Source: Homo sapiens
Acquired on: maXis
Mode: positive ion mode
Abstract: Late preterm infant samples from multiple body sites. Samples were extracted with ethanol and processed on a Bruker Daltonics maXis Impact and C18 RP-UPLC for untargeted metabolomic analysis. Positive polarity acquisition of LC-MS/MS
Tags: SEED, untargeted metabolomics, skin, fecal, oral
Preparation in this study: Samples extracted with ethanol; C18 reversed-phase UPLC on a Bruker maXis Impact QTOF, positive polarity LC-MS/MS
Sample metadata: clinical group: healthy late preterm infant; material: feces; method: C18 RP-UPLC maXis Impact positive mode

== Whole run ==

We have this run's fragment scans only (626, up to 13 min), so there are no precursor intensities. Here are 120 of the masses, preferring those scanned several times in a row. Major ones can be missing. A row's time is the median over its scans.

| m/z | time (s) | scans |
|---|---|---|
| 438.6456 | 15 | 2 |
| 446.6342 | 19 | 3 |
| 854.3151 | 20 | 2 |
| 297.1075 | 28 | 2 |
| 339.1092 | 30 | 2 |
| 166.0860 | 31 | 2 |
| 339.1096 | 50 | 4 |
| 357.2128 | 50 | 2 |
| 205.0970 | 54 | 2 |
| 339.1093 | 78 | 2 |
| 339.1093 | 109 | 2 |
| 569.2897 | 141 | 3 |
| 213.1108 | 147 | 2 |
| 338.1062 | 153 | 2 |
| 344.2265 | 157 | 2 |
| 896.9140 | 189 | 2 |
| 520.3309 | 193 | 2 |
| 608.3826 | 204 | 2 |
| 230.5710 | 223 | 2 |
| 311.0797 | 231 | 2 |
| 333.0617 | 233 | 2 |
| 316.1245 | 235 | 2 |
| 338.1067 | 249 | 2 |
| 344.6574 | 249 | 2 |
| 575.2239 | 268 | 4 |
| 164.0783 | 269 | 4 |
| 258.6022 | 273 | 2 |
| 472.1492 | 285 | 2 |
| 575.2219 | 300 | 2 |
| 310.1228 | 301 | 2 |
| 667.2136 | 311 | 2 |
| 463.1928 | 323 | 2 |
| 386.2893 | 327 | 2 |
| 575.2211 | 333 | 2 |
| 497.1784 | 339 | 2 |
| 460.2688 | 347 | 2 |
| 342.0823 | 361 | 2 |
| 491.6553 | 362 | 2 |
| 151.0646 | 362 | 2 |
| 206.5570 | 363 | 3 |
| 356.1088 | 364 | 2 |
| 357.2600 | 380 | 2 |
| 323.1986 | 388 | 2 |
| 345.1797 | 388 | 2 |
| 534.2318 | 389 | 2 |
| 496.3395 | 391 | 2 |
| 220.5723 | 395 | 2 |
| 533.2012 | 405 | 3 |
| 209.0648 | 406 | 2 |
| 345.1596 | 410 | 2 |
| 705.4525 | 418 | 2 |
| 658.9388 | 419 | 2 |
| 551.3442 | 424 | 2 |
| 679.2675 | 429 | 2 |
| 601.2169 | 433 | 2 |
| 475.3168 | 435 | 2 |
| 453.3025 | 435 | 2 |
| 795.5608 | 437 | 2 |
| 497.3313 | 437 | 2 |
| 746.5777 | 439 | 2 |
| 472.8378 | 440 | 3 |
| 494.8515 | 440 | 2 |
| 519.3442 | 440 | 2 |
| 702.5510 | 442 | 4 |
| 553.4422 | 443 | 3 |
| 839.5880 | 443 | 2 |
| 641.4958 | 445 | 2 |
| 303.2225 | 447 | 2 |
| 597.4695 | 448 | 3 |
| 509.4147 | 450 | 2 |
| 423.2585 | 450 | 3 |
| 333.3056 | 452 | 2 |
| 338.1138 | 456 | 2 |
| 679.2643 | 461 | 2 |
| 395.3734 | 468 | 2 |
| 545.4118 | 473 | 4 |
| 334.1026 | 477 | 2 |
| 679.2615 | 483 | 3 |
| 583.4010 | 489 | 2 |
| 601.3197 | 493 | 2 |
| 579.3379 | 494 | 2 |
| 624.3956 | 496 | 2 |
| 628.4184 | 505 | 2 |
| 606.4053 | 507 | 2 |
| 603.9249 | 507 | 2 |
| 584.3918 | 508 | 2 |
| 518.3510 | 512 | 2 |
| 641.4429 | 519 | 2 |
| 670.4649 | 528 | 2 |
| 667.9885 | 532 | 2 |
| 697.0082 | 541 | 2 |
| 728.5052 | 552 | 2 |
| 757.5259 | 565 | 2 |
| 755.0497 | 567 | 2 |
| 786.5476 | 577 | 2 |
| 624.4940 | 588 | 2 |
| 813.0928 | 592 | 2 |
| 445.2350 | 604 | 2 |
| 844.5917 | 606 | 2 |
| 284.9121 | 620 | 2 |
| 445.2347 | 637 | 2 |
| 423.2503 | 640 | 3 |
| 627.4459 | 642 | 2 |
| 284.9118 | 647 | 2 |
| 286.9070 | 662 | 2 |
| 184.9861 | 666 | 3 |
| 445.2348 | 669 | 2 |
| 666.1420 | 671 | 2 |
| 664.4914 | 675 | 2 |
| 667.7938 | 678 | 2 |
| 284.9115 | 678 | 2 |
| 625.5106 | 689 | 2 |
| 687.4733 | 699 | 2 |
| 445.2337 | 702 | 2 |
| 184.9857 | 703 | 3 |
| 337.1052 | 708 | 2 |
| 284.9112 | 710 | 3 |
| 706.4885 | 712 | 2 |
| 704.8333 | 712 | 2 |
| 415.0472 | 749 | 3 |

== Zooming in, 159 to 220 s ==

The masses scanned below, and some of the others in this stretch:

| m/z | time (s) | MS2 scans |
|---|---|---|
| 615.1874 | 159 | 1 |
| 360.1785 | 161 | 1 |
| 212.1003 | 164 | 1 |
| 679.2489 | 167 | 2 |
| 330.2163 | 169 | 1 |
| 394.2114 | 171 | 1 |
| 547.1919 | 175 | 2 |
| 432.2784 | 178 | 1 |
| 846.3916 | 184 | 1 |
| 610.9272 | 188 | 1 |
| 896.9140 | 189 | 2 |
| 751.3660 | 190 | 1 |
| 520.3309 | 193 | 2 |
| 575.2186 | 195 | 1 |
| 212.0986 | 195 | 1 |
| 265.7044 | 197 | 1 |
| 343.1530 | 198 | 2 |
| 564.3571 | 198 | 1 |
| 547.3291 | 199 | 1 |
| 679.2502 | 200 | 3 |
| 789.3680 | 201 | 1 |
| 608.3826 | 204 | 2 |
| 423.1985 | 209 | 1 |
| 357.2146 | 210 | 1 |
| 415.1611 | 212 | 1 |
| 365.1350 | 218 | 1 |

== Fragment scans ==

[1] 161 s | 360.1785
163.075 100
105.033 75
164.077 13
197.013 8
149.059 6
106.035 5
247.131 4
[M+NH4]+ of C20H22O5; best candidate, uncertain: Di(propylene glycol) dibenzoate, CC(COCC(C)OC(=O)c1ccccc1)OC(=O)c1ccccc1.
Peak formulas, by exact mass: 105.033: C7H5O+; 149.059: C9H9O2+; 163.075: C10H11O2+ loss of C10H15NO3; 247.131: C15H19O3+ loss of C5H7NO2
Candidates for C20H22O5 [M+NH4]+, with the chance of each: Di(propylene glycol) dibenzoate, CC(COCC(C)OC(=O)c1ccccc1)OC(=O)c1ccccc1: 0.63; 2-(2-benzoyloxypropoxy)propyl benzoate, CC(COC(=O)c1ccccc1)OCC(C)OC(=O)c1ccccc1: 0.14; 2-(1-benzoyloxypropan-2-yloxy)propyl benzoate, CC(COC(=O)c1ccccc1)OC(C)COC(=O)c1ccccc1: 0.06; 3-(3-benzoyloxypropoxy)propyl benzoate, O=C(OCCCOCCCOC(=O)c1ccccc1)c1ccccc1: 0.04; none of these: 0.13

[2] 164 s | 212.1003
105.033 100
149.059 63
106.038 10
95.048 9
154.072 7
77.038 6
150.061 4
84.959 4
[M+H]+ of C11H14O4; best candidate, uncertain: 2-(2-Hydroxyethoxy)ethyl benzoate, O=C(OCCOCCO)c1ccccc1. The selected precursor is its M+1 isotope peak.

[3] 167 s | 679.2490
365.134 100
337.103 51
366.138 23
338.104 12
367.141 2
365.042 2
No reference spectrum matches. Ranked ion formulas (unconfirmed): C29H43O18+, score 0.19.

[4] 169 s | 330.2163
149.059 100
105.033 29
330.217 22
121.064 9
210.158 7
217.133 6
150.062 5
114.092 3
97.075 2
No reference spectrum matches. Ranked ion formulas (unconfirmed): C19H28N3O2+, score 0.14.

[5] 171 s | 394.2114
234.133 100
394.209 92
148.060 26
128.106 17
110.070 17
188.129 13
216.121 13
Ion formula probably C23H28N3O3+. A better scan would help confirm this.

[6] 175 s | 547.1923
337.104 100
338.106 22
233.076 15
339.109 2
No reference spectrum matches. Ranked ion formulas (unconfirmed): C26H31N2O11+, score 0.11.

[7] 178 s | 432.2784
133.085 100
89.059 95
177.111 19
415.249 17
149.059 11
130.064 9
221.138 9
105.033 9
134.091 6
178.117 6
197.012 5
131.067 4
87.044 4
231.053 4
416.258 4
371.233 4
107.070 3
[M+NH4]+ of C18H38O10, probably Nonaethylene glycol, OCCOCCOCCOCCOCCOCCOCCOCCOCCO.
Peak formulas, by exact mass: 87.044: C4H7O2+; 89.059: C4H9O2+ (*CCOCCO); 105.033: C7H5O+; 133.085: C6H13O3+ (*CCOCCOCCO); 149.059: C9H9O2+; 177.111: C8H17O4+ (*CCOCCOCCOCCO); 221.138: C10H21O5+ (*CCOCCOCCOCCOCCO); 415.249: C18H39O10+ loss of NH3
Candidates for C18H38O10 [M+NH4]+, with the chance of each: Nonaethylene glycol, OCCOCCOCCOCCOCCOCCOCCOCCOCCO: 0.86; none of these: 0.14

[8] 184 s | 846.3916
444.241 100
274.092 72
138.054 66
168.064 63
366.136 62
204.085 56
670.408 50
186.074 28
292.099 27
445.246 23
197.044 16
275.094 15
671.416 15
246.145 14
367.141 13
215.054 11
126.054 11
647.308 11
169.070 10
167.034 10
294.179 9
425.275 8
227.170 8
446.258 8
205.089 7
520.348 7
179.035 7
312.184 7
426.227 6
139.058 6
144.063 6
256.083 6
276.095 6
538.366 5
Ion formula probably C43H60NO16+.
Peak formulas, by exact mass: 126.054: C6H8NO2+; 138.054: C7H8NO2+; 167.034: C8H7O4+; 168.064: C8H10NO3+; 186.074: C8H12NO4+; 197.044: C9H9O5+; 204.085: C8H14NO5+; 215.054: C9H11O6+; 256.083: C11H14NO6+; 274.092: C11H16NO7+; 425.275: C20H41O9+; 426.227: C25H32NO5+; 520.348: C26H50NO9+; 538.366: C37H48NO2+; 647.308: C34H47O12+ loss of C9H13NO4

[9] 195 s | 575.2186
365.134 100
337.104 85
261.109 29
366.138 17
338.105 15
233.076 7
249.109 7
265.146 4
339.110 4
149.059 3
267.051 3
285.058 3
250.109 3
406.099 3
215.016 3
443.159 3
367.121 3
Ion formula probably C31H36NaO9+. A better scan would help confirm this.
Peak formulas, by exact mass: 233.076: C11H14NaO4+

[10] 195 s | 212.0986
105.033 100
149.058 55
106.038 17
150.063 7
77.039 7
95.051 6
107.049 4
[M+H]+ of C11H14O4; best candidate, uncertain: 2-(2-Hydroxyethoxy)ethyl benzoate, O=C(OCCOCCO)c1ccccc1. The selected precursor is its M+1 isotope peak.

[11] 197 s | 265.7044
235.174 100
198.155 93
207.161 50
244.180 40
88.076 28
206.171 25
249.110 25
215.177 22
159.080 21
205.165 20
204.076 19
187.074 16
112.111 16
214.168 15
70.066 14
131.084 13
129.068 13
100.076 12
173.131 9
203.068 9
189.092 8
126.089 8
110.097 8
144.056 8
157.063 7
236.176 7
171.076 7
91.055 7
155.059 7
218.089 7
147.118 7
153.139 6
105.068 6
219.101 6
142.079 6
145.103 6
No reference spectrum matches. Formula: undetermined.

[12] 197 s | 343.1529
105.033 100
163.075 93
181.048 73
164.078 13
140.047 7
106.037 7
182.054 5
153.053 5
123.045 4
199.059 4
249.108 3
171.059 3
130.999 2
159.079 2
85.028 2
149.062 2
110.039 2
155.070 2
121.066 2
[M+H]+ of C20H22O5; probably Di(propylene glycol) dibenzoate, CC(COCC(C)OC(=O)c1ccccc1)OC(=O)c1ccccc1 or a near isomer. A better scan would help confirm this.
Peak formulas, by exact mass: 105.033: C7H5O+; 153.053: C8H9O3+ loss of C12H14O2; 163.075: C10H11O2+ loss of C10H12O3; 181.048: C9H9O4+ loss of C11H14O
Candidates for C20H22O5 [M+H]+, with the chance of each: Di(propylene glycol) dibenzoate, CC(COCC(C)OC(=O)c1ccccc1)OC(=O)c1ccccc1: 0.33; 3-(3-benzoyloxypropoxy)propyl benzoate, O=C(OCCCOCCCOC(=O)c1ccccc1)c1ccccc1: 0.13; 2-(2-benzoyloxypropoxy)propyl benzoate, CC(COC(=O)c1ccccc1)OCC(C)OC(=O)c1ccccc1: 0.13; 2-(1-benzoyloxypropan-2-yloxy)propyl benzoate, CC(COC(=O)c1ccccc1)OC(C)COC(=O)c1ccccc1: 0.03; none of these: 0.38

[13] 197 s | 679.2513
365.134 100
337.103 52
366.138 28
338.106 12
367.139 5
Ion formula probably C38H40NaO10+. This ion alone may not settle the call.

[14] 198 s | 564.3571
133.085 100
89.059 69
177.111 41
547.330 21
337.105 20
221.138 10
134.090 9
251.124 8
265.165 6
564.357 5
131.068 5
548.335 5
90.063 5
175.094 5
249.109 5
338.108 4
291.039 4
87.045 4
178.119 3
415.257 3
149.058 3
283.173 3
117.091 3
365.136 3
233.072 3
Formula C24H50O13, ion [M+NH4]+. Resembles dodecaethylene glycol (OCCOCCOCCOCCOCCOCCOCCOCCOCCOCCOCCOCCO) but not peak for peak; possibly an isomer.
Peak formulas, by exact mass: 87.045: C4H7O2+; 89.059: C4H9O2+; 117.091: C6H13O2+; 133.085: C6H13O3+; 177.111: C8H17O4+; 221.138: C10H21O5+; 265.165: C12H25O6+; 547.330: C24H51O13+ loss of NH3; 564.357: C24H54NO13+ (precursor)

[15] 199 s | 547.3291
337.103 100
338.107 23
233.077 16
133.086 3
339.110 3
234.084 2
Elutes with scan 14, and the two masses fit one molecule, C24H50O13, as [M+NH4]+ there and [M+H]+ here. The ion is then C24H51O13+.

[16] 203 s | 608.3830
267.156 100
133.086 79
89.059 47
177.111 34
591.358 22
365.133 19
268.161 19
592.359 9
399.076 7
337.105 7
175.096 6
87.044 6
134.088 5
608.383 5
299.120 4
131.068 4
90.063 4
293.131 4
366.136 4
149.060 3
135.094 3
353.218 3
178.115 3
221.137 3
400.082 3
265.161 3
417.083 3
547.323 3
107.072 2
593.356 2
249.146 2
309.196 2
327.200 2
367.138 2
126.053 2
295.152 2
[M+NH4]+ of C26H54O14, probably HO-PEG13-OH, OCCOCCOCCOCCOCCOCCOCCOCCOCCOCCOCCOCCOCCO. Class: Organooxygen compounds.
Peak formulas, by exact mass: 87.044: C4H7O2+; 89.059: C4H9O2+ (*CCOCCO); 133.086: C6H13O3+ (*CCOCCOCCO); 175.096: C8H15O4+; 177.111: C8H17O4+ (*CCOCCOCCOCCO); 267.156: C15H23O4+; 591.358: C26H55O14+ loss of NH3; 608.383: C26H58NO14+ (precursor)
Candidates for C26H54O14 [M+NH4]+, with the chance of each: HO-PEG13-OH, OCCOCCOCCOCCOCCOCCOCCOCCOCCOCCOCCOCCOCCO: 0.72; none of these: 0.28

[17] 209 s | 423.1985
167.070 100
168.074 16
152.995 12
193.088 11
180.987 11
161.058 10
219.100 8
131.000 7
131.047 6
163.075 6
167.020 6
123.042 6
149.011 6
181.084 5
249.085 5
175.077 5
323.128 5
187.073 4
[M+H]+ of C22H30O8; best candidate, uncertain: 5,5'-Dimethoxysecoisolariciresinol, COc1cc(CC(CO)C(CO)Cc2cc(OC)c(O)c(OC)c2)cc(OC)c1O.
Peak formulas, by exact mass: 123.042: C7H7O2+; 161.058: C10H9O2+; 163.075: C10H11O2+; 167.020: C4H7O7+; 167.070: C9H11O3+; 175.077: C11H11O2+; 181.084: C10H13O3+; 219.100: C13H15O3+; 323.128: C20H19O4+
Candidates for C22H30O8 [M+H]+, with the chance of each: 5,5'-Dimethoxysecoisolariciresinol, COc1cc(CC(CO)C(CO)Cc2cc(OC)c(O)c(OC)c2)cc(OC)c1O: 0.51; COc1cc(CC(O)C(O)CC(O)CCc2cc(OC)c(O)c(OC)c2)ccc1O: 0.04; none of these: 0.45

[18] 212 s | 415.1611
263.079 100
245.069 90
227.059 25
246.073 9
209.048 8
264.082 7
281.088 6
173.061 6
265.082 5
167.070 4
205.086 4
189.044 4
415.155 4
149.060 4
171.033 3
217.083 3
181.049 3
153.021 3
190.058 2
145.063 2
Ion formula probably C19H27O10+. Possibly formed in the source. Much of the strong signal is not assigned to this ion.

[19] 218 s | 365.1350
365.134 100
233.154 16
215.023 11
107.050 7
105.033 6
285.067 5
Ion formula probably C20H22NaO5+. A better scan would help confirm this.

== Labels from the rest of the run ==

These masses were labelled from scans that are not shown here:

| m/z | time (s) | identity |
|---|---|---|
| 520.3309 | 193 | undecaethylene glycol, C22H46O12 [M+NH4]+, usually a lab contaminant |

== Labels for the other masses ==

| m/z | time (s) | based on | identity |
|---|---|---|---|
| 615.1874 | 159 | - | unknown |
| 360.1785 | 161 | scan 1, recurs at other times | tentatively Di(propylene glycol) dibenzoate, C20H22O5 [M+NH4]+, usually a lab contaminant (perhaps background, or a peak's tail) |
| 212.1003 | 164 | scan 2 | perhaps an isotope peak of C11H15O4+ |
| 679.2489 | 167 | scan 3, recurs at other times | unknown (perhaps background, or a peak's tail) |
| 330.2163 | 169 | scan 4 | unknown |
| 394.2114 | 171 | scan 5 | tentatively C23H28N3O3+ |
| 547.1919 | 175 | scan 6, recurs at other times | unknown (perhaps background, or a peak's tail) |
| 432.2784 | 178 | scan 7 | likely Nonaethylene glycol, C18H38O10 [M+NH4]+, usually a lab contaminant |
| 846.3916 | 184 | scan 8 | tentatively C43H60NO16+ |
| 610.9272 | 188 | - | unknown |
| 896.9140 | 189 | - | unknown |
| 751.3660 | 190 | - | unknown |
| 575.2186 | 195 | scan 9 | tentatively C31H36NaO9+ |
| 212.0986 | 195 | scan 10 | perhaps an isotope peak of C11H15O4+ |
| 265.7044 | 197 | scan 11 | unknown |
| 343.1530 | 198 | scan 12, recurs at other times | likely Di(propylene glycol) dibenzoate or an isomer, C20H22O5 [M+H]+, usually a lab contaminant (perhaps background, or a peak's tail) |
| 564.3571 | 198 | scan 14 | tentatively dodecaethylene glycol or an isomer, C24H50O13 [M+NH4]+, usually a lab contaminant |
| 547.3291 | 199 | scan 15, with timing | probably [M+H]+ of the molecule that gives 564.3571 (tentatively dodecaethylene glycol or an isomer), usually a lab contaminant |
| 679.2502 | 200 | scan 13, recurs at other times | tentatively C38H40NaO10+ (perhaps background, or a peak's tail) |
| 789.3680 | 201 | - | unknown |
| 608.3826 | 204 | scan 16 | likely HO-PEG13-OH, C26H54O14 [M+NH4]+, usually a lab contaminant |
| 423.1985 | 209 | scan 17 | tentatively 5,5'-Dimethoxysecoisolariciresinol, C22H30O8 [M+H]+ |
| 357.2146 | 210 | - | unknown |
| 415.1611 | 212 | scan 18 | tentatively C19H27O10+ (the spectrum may be mixed) |
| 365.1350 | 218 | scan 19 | tentatively C20H22NaO5+ |

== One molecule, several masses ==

- At 198 s, 2 masses probably come from one molecule, tentatively dodecaethylene glycol or an isomer (C24H50O13), usually a lab contaminant: 564.3571 [M+NH4]+ and 547.3291 [M+H]+.